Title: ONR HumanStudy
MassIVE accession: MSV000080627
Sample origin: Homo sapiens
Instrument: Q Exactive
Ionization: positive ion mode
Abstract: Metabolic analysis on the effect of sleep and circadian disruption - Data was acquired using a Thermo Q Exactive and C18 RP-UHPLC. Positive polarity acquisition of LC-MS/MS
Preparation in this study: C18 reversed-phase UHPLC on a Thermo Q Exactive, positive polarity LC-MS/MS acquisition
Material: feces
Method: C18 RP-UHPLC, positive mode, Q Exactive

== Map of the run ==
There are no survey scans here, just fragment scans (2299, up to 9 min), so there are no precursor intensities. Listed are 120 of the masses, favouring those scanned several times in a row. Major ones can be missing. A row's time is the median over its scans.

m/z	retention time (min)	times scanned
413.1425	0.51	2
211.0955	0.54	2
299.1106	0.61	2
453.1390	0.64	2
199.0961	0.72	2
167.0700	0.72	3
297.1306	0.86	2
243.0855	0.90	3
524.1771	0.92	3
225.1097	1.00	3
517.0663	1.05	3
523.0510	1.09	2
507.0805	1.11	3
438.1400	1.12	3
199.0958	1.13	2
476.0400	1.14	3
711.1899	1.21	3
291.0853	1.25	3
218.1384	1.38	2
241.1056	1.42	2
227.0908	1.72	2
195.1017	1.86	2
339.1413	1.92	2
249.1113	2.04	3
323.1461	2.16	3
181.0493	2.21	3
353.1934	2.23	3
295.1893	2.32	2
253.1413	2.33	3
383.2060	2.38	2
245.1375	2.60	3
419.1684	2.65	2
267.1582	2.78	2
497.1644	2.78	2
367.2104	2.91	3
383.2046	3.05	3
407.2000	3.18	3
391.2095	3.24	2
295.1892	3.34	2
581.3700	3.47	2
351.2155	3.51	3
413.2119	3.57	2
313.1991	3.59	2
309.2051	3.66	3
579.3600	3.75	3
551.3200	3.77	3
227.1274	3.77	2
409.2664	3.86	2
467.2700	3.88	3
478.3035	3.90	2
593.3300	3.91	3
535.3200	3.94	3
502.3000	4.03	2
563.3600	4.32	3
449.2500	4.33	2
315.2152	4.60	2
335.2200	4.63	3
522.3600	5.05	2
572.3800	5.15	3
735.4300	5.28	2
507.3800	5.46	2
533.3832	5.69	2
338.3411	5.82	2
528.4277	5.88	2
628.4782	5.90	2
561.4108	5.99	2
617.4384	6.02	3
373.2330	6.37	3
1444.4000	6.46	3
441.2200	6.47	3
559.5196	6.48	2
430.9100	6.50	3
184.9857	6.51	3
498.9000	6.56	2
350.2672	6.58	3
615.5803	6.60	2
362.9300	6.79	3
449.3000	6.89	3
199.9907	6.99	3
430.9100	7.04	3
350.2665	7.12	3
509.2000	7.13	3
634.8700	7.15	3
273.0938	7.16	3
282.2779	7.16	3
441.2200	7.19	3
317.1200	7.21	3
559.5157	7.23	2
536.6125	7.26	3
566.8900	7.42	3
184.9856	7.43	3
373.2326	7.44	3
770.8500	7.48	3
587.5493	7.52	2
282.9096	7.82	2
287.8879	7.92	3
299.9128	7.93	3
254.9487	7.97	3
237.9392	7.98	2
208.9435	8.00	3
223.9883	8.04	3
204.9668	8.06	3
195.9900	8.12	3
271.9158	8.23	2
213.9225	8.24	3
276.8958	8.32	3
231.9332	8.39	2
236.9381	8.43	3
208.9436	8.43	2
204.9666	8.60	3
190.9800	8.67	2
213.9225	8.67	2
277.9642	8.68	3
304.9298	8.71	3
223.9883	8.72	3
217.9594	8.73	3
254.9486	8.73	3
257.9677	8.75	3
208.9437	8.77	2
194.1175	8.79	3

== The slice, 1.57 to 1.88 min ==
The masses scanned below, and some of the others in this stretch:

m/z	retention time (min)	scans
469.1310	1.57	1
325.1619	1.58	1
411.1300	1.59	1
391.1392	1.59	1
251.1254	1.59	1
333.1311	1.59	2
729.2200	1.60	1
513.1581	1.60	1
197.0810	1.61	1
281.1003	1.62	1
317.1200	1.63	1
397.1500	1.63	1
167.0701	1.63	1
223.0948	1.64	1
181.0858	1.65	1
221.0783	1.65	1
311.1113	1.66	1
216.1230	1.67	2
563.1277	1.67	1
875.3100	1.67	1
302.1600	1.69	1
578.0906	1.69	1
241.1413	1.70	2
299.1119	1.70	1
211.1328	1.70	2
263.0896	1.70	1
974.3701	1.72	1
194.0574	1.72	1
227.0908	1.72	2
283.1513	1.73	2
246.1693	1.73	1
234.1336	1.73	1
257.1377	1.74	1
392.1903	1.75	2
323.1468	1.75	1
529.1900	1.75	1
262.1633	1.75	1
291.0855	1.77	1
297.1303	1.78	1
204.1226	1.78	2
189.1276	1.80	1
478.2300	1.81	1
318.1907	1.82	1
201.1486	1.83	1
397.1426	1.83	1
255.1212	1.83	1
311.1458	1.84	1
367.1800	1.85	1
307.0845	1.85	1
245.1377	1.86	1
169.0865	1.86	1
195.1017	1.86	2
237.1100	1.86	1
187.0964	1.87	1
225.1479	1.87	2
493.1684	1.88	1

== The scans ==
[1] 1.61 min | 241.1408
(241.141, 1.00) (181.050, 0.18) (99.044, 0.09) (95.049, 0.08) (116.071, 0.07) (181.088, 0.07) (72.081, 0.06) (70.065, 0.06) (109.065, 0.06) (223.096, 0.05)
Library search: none. No formula scored well. Low-mass fragments fit 72.081 C4H10N+, 70.065 C4H8N+. Often a marker: 70.065 (proline immonium); isomers are possible.

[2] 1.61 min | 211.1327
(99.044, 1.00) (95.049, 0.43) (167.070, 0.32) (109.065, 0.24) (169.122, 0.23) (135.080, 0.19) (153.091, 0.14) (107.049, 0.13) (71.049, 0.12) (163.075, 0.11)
Ion C12H19O3+, likely [M+H]+ of C12H18O3; structure open.
Peak formulas, by exact mass: 169.122: C10H17O2+ (loss of C2H2O); 167.070: C9H11O3+ (loss of C3H8); 163.075: C10H11O2+; 109.065: C7H9O+; 107.049: C7H7O+; 99.044: C5H7O2+; 95.049: C6H7O+; 71.049: C4H7O+

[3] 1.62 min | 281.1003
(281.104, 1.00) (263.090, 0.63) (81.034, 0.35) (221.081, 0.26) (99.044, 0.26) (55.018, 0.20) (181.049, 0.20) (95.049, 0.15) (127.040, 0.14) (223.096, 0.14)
Tentative composition C14H17O6+. A better scan would help confirm this.
Peak formulas, by exact mass: 281.104: C14H17O6+ (precursor); 263.090: C14H15O5+ (loss of H2O); 223.096: C12H15O4+ (loss of C2H2O2); 221.081: C12H13O4+ (loss of C2H4O2); 181.049: C9H9O4+; 99.044: C5H7O2+; 95.049: C6H7O+; 81.034: C5H5O+; 55.018: C3H3O+

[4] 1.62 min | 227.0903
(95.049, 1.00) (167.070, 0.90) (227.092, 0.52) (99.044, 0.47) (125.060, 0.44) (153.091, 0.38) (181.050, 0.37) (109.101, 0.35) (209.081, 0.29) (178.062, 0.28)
Tentative composition C11H15O5+. A better scan would help confirm this.
Peak formulas, by exact mass: 227.092: C11H15O5+ (precursor); 209.081: C11H13O4+ (loss of H2O); 181.050: C9H9O4+ (loss of C2H6O); 178.062: C10H10O3+•; 167.070: C9H11O3+ (loss of C2H4O2); 125.060: C7H9O2+; 109.101: C8H13+; 99.044: C5H7O2+; 95.049: C6H7O+

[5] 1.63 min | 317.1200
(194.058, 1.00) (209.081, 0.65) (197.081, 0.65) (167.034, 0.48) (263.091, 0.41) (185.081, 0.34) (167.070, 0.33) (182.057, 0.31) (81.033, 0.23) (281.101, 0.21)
Ion C14H21O8+, likely [M+H]+ of C14H20O8; structure open.
Peak formulas, by exact mass: 281.101: C14H17O6+ (loss of 2 H2O); 263.091: C14H15O5+ (loss of 3 H2O); 209.081: C11H13O4+; 197.081: C10H13O4+; 194.058: C10H10O4+•; 185.081: C9H13O4+; 182.057: C9H10O4+•; 167.070: C9H11O3+; 167.034: C8H7O4+; 81.033: C5H5O+

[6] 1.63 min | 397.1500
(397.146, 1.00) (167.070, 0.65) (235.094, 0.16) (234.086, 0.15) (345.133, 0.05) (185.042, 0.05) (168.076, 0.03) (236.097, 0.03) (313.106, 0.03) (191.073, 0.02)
Tentatively Dihydrosyringin, COc1cc(CCCO)cc(OC)c1OC1OC(CO)C(O)C(O)C1O or a related isomer (C17H26O9, [M+Na]+).
Candidates for C17H26O9 [M+Na]+, with the chance of each: Dihydrosyringin, COc1cc(CCCO)cc(OC)c1OC1OC(CO)C(O)C(O)C1O, p=0.41; none of these, p=0.59
Peak formulas, by exact mass: 397.146: C17H26NaO9+ (precursor); 235.094: C11H16NaO4+; 234.086: C11H15NaO4+•; 185.042: C6H10NaO5+; 167.070: C9H11O3+

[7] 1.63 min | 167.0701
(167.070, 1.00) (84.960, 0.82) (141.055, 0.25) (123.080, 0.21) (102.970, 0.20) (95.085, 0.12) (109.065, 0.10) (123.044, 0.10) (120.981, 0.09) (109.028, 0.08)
Ion C9H11O3+, likely [M+H]+ of C9H10O3; structure open.

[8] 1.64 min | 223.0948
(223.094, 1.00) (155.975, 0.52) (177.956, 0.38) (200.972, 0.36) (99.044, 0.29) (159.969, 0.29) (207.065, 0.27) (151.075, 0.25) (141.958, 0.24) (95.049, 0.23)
Tentative composition C10H16NaO4+. A better scan would help confirm this.

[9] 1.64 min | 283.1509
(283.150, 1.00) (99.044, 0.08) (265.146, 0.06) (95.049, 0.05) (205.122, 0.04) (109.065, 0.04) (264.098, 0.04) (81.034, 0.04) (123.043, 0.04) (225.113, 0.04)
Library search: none. No formula scored well.

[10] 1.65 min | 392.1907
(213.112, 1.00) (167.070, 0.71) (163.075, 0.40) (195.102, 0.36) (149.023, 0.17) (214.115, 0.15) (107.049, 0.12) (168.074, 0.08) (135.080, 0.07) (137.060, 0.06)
Tentatively Dihydrosyringin, COc1cc(CCCO)cc(OC)c1OC1OC(CO)C(O)C(O)C1O or a related isomer (C17H26O9, [M+NH4]+). Likely class: Organooxygen compounds.
Peak formulas, by exact mass: 213.112: C11H17O4+; 195.102: C11H15O3+; 167.070: C9H11O3+; 163.075: C10H11O2+; 149.023: C8H5O3+; 137.060: C8H9O2+; 107.049: C7H7O+

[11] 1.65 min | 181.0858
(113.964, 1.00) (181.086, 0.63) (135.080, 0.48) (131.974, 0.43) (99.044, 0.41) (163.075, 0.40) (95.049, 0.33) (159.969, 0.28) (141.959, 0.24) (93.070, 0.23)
Tentative composition C10H13O3+.
Peak formulas, by exact mass: 181.086: C10H13O3+ (precursor); 163.075: C10H11O2+ (loss of H2O); 99.044: C5H7O2+ (loss of C5H6O); 95.049: C6H7O+ (loss of C4H6O2); 93.070: C7H9+ (loss of C3H4O3)

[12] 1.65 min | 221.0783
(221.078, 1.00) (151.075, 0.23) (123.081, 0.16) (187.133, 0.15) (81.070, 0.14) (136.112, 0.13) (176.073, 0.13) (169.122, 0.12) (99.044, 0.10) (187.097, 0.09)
The ion is C10H14NaO4+. A better scan would help confirm this.

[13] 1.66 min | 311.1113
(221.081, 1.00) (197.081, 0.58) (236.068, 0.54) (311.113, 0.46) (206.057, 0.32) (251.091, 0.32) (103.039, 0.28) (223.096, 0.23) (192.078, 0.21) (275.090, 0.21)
The ion is C15H19O7+.
Peak formulas, by exact mass: 311.113: C15H19O7+ (precursor); 275.090: C15H15O5+ (loss of 2 H2O); 251.091: C13H15O5+ (loss of C2H4O2); 236.068: C12H12O5+•; 223.096: C12H15O4+ (loss of C3H4O3); 221.081: C12H13O4+ (loss of C3H6O3); 206.057: C11H10O4+•; 197.081: C10H13O4+; 192.078: C11H12O3+•; 103.039: C4H7O3+

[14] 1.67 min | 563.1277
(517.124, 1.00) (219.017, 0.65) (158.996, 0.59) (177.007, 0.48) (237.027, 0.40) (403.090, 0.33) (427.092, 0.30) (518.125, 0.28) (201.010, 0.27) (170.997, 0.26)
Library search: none. No formula scored well. Mass differences fit CH2O2 to 517.124.

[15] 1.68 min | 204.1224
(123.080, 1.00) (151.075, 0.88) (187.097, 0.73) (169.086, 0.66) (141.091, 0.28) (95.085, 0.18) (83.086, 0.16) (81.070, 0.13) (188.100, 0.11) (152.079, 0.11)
The ion is C9H18NO4+.
Peak formulas, by exact mass: 187.097: C9H15O4+ (loss of NH3); 169.086: C9H13O3+ (loss of H2O + NH3); 151.075: C9H11O2+ (loss of 2 H2O + NH3); 141.091: C8H13O2+ (loss of CH5NO2); 95.085: C7H11+; 83.086: C6H11+; 81.070: C6H9+

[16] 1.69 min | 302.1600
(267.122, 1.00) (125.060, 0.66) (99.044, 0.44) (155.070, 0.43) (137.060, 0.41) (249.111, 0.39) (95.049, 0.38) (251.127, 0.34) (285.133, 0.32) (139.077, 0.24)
Ion C14H24NO6+, likely [M+NH4]+ of C14H20O6; structure open.
Candidates for C14H20O6 [M+NH4]+, with the chance of each: 4,7,10,13-tetraoxotetradecanoic acid, CC(=O)CCC(=O)CCC(=O)CCC(=O)CCC(=O)O, p=0.21; CC1(CO)C=C2C(=O)C(C)(C)C(=O)C(C)(C)C2(O)OO1, p=0.04; none of these, p=0.75
Peak formulas, by exact mass: 285.133: C14H21O6+ (loss of NH3); 267.122: C14H19O5+ (loss of H2O + NH3); 249.111: C14H17O4+ (loss of 2 H2O + NH3); 155.070: C8H11O3+; 137.060: C8H9O2+; 125.060: C7H9O2+; 99.044: C5H7O2+; 95.049: C6H7O+

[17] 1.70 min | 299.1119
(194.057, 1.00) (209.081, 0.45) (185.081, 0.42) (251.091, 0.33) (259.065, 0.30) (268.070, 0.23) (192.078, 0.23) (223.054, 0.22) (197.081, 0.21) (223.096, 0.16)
The ion is C14H19O7+.
Peak formulas, by exact mass: 251.091: C13H15O5+ (loss of CH4O2); 223.096: C12H15O4+ (loss of C2H4O3); 209.081: C11H13O4+ (loss of C3H6O3); 197.081: C10H13O4+; 194.057: C10H10O4+•; 192.078: C11H12O3+•; 185.081: C9H13O4+

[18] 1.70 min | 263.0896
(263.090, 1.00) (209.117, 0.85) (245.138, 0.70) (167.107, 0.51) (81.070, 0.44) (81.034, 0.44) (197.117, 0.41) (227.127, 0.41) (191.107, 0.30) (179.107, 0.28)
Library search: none. No formula scored well. Low-mass fragments fit 81.070 C6H9+.

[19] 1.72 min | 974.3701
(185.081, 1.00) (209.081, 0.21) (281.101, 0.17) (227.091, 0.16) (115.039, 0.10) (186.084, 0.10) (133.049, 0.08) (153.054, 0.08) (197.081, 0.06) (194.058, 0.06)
Tentative composition C40H64NO26+.
Peak formulas, by exact mass: 281.101: C14H17O6+; 227.091: C11H15O5+; 209.081: C11H13O4+; 197.081: C10H13O4+; 185.081: C9H13O4+; 153.054: C8H9O3+; 133.049: C5H9O4+; 115.039: C5H7O3+

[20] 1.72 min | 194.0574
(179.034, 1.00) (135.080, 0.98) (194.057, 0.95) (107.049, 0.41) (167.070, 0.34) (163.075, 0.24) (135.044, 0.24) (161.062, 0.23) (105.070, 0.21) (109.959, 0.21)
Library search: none. No formula scored well.

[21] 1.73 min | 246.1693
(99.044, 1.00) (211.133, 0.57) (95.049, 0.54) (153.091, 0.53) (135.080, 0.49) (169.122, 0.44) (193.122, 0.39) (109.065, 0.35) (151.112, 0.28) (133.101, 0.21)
Ion C12H24NO4+, likely [M+NH4]+ of C12H20O4; structure open.
Peak formulas, by exact mass: 211.133: C12H19O3+ (loss of H2O + NH3); 193.122: C12H17O2+ (loss of 2 H2O + NH3); 169.122: C10H17O2+ (loss of C2H7NO2); 151.112: C10H15O+; 109.065: C7H9O+; 99.044: C5H7O2+; 95.049: C6H7O+

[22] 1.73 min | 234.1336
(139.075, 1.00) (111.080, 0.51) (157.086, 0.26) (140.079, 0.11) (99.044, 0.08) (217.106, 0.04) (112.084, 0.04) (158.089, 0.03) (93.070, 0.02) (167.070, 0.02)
Ion C10H20NO5+, likely [M+NH4]+ of C10H16O5; structure open.
Peak formulas, by exact mass: 217.106: C10H17O5+ (loss of NH3); 157.086: C8H13O3+ (loss of C2H7NO2); 139.075: C8H11O2+; 111.080: C7H11O+; 99.044: C5H7O2+

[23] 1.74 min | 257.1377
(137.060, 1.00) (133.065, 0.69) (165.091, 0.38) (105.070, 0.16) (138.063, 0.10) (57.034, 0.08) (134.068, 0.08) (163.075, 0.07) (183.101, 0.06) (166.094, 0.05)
[M+H]+ of C13H20O5; best candidate, uncertain: 2-[4-(3-Hydroxypropyl)-2-methoxyphenoxy]-1,3-propanediol, COc1cc(CCCO)ccc1OC(CO)CO. Likely class: Phenol ethers.
Candidates for C13H20O5 [M+H]+, with the chance of each: 2-[4-(3-Hydroxypropyl)-2-methoxyphenoxy]-1,3-propanediol, COc1cc(CCCO)ccc1OC(CO)CO, p=0.64; none of these, p=0.36
Peak formulas, by exact mass: 183.101: C10H15O3+ (loss of C3H6O2); 165.091: C10H13O2+ (loss of C3H8O3); 163.075: C10H11O2+; 137.060: C8H9O2+; 133.065: C9H9O+; 105.070: C8H9+; 57.034: C3H5O+

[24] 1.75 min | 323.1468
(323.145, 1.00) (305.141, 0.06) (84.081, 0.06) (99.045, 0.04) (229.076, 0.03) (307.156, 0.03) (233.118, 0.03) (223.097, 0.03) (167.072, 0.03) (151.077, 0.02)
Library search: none. No formula scored well. Low-mass fragments fit 99.045 C5H7O2+, 84.081 C5H10N+. Often a marker: 84.081 (lysine or pipecolate immonium); isomers are possible.

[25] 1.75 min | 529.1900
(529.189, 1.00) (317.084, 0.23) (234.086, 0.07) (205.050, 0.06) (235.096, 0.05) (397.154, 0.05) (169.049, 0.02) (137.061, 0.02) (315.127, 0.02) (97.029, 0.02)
Ion C22H34NaO13+, likely [M+Na]+ of C22H34O13; structure open.
Peak formulas, by exact mass: 529.189: C22H34NaO13+ (precursor); 317.084: C11H18NaO9+; 315.127: C11H23O10+; 235.096: C13H15O4+; 234.086: C11H15NaO4+•; 205.050: C11H9O4+; 169.049: C8H9O4+; 97.029: C5H5O2+

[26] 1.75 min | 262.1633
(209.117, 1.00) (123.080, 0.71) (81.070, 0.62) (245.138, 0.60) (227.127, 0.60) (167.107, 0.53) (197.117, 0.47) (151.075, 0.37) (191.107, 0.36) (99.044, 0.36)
The ion is C12H24NO5+.
Peak formulas, by exact mass: 245.138: C12H21O5+ (loss of NH3); 227.127: C12H19O4+ (loss of H2O + NH3); 209.117: C12H17O3+ (loss of 2 H2O + NH3); 197.117: C11H17O3+; 191.107: C12H15O2+; 167.107: C10H15O2+; 151.075: C9H11O2+; 99.044: C5H7O2+; 81.070: C6H9+

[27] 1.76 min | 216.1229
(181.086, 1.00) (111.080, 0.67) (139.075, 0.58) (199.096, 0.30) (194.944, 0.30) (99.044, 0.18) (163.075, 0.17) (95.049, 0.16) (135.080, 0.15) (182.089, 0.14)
Ion C10H18NO4+, likely [M+NH4]+ of C10H14O4; structure open.
Candidates for C10H14O4 [M+NH4]+, with the chance of each: 1-(2-methyl-5-oxooxolan-2-yl)pentane-1,4-dione, CC(=O)CCC(=O)C1(C)CCC(=O)O1, p=0.15; 5-methyl-5-[(5-oxooxolan-2-yl)methyl]oxolan-2-one, CC1(CC2CCC(=O)O2)CCC(=O)O1, p=0.03; none of these, p=0.82
Peak formulas, by exact mass: 199.096: C10H15O4+ (loss of NH3); 181.086: C10H13O3+ (loss of H2O + NH3); 163.075: C10H11O2+ (loss of 2 H2O + NH3); 139.075: C8H11O2+ (loss of C2H7NO2); 111.080: C7H11O+; 99.044: C5H7O2+; 95.049: C6H7O+

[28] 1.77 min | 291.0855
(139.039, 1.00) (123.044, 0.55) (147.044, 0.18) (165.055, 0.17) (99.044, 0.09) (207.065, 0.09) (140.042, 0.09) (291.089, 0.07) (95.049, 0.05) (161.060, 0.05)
Level 3: C15H14O6 | [M+H]+ | epicatechin or isomer | Oc1cc(O)c2c(c1)OC(c1ccc(O)c(O)c1)C(O)C2 The spectrum does not separate it from 3`,4,4`,5,7-Pentahydroxyflavan (Oc1cc(O)c2c(c1)OC(c1ccc(O)c(O)c1)CC2O). Belongs to Phenylpropanoids and polyketides / Flavonoids.
Peak formulas, by exact mass: 291.089: C15H15O6+ (precursor); 207.065: C11H11O4+ (loss of C4H4O2); 165.055: C9H9O3+; 161.060: C10H9O2+; 147.044: C9H7O2+; 139.039: C7H7O3+; 123.044: C7H7O2+; 95.049: C6H7O+

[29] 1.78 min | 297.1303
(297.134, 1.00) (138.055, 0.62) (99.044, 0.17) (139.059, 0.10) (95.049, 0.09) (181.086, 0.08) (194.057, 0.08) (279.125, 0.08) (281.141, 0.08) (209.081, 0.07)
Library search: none. No formula scored well.

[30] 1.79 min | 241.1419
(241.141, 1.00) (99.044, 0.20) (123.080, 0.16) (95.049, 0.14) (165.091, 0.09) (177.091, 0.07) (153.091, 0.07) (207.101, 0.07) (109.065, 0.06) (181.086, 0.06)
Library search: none. Formula candidates: C13H21O4+, score 0.73. If right, neutral C13H20O4, [M+H]+. Under C13H21O4+: assigned ions: 207.101 C12H15O3+, 181.086 C10H13O3+, 177.091 C11H13O2+, 165.091 C10H13O2+, 109.065 C7H9O+, 99.044 C5H7O2+, 95.049 C6H7O+.

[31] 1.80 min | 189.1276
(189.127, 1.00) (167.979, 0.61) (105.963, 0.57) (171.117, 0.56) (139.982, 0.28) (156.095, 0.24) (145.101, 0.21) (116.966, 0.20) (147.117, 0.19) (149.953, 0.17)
Tentative composition C13H17O+. Much of the strong signal is not assigned to this ion.

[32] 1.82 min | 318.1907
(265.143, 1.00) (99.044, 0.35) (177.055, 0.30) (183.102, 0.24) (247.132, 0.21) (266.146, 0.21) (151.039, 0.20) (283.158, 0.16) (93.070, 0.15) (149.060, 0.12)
Reads as calcium adduct ion (CaC15H34O2S+).

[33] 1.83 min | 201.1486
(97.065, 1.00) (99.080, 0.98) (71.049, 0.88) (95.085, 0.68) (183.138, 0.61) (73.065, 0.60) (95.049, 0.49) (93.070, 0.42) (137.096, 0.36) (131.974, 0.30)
The ion is C11H21O3+.
Peak formulas, by exact mass: 183.138: C11H19O2+ (loss of H2O); 137.096: C9H13O+; 99.080: C6H11O+; 97.065: C6H9O+; 95.085: C7H11+; 95.049: C6H7O+; 93.070: C7H9+; 73.065: C4H9O+; 71.049: C4H7O+

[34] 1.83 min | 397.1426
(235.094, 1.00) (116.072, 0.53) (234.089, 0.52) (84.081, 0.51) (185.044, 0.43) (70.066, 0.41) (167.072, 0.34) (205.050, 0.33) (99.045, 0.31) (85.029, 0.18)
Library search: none. No formula scored well. Low-mass fragments fit 99.045 C5H7O2+, 85.029 C4H5O2+, 84.081 C5H10N+, 70.066 C4H8N+. Often a marker: 84.081 (lysine or pipecolate immonium), 70.066 (proline immonium); isomers are possible.

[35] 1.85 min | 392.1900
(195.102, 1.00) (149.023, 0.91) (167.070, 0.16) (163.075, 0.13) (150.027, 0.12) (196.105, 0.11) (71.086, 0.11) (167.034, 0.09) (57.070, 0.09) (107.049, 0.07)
Ion C17H30NO9+, likely [M+NH4]+ of C17H26O9; structure open.
Candidates for C17H26O9 [M+NH4]+, with the chance of each: CCC(O)c1cc(OC)c(OC2OC(CO)C(O)C(O)C2O)c(OC)c1, p=0.26; none of these, p=0.74
Peak formulas, by exact mass: 195.102: C11H15O3+; 167.070: C9H11O3+; 167.034: C8H7O4+; 163.075: C10H11O2+; 149.023: C8H5O3+; 107.049: C7H7O+; 71.086: C5H11+; 57.070: C4H9+

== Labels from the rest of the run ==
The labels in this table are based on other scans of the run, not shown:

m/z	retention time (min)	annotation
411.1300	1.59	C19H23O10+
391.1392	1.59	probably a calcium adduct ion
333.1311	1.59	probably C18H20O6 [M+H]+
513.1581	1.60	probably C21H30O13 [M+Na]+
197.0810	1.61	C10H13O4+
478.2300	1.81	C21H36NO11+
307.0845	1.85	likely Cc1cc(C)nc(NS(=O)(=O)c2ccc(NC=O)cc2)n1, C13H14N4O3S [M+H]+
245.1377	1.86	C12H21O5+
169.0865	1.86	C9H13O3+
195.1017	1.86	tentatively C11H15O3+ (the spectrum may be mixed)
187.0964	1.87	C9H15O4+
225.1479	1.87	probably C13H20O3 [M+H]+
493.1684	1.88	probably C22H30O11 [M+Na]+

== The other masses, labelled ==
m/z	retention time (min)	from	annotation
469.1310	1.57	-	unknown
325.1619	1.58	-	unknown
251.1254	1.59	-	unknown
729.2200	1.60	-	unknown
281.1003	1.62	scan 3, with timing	probably [M+H-2H2O]+ of the molecule that gives 317.1200 (C14H20O8)
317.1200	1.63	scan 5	probably C14H20O8 [M+H]+
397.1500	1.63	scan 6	tentatively Dihydrosyringin or an isomer, C17H26O9 [M+Na]+
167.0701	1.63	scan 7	probably C9H10O3 [M+H]+
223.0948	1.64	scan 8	tentatively C10H16NaO4+
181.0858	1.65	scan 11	tentatively C10H13O3+
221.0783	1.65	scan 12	probably C10H14NaO4+
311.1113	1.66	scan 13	C15H19O7+
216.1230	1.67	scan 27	probably C10H14O4 [M+NH4]+
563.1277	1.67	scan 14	unknown
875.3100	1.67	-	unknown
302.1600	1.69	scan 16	probably C14H20O6 [M+NH4]+
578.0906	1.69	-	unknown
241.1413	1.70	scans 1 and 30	unknown
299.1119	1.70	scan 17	C14H19O7+
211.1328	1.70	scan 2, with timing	probably [M+H-H2O]+ of the molecule that gives 246.1693 (C12H20O4)
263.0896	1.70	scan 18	unknown
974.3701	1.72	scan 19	tentatively C40H64NO26+
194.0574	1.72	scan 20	unknown
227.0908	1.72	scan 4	tentatively C11H15O5+
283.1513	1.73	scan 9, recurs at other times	unknown (perhaps background, or a peak's tail)
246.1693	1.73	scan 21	probably C12H20O4 [M+NH4]+
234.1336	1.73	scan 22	probably C10H16O5 [M+NH4]+
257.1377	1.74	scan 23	tentatively 2-[4-(3-Hydroxypropyl)-2-methoxyphenoxy]-1,3-propanediol, C13H20O5 [M+H]+
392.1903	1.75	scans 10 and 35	tentatively Dihydrosyringin or an isomer, C17H26O9 [M+NH4]+
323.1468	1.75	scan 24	unknown
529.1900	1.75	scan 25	probably C22H34O13 [M+Na]+
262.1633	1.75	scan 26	C12H24NO5+
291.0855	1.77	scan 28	tentatively epicatechin or an isomer, C15H14O6 [M+H]+
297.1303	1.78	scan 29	unknown
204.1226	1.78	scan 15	C9H18NO4+
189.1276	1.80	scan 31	tentatively C13H17O+ (the spectrum may be mixed)
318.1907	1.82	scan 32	probably a calcium adduct ion
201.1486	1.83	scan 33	C11H21O3+
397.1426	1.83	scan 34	unknown
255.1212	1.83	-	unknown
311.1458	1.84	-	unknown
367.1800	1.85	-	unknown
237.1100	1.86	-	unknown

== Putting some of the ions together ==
- At 1.63 min, 2 masses probably come from one molecule, C14H20O8: 317.1200 [M+H]+ and 281.1003 [M+H-2H2O]+.
- At 1.73 min, 2 masses probably come from one molecule, C12H20O4: 246.1693 [M+NH4]+ and 211.1328 [M+H-H2O]+.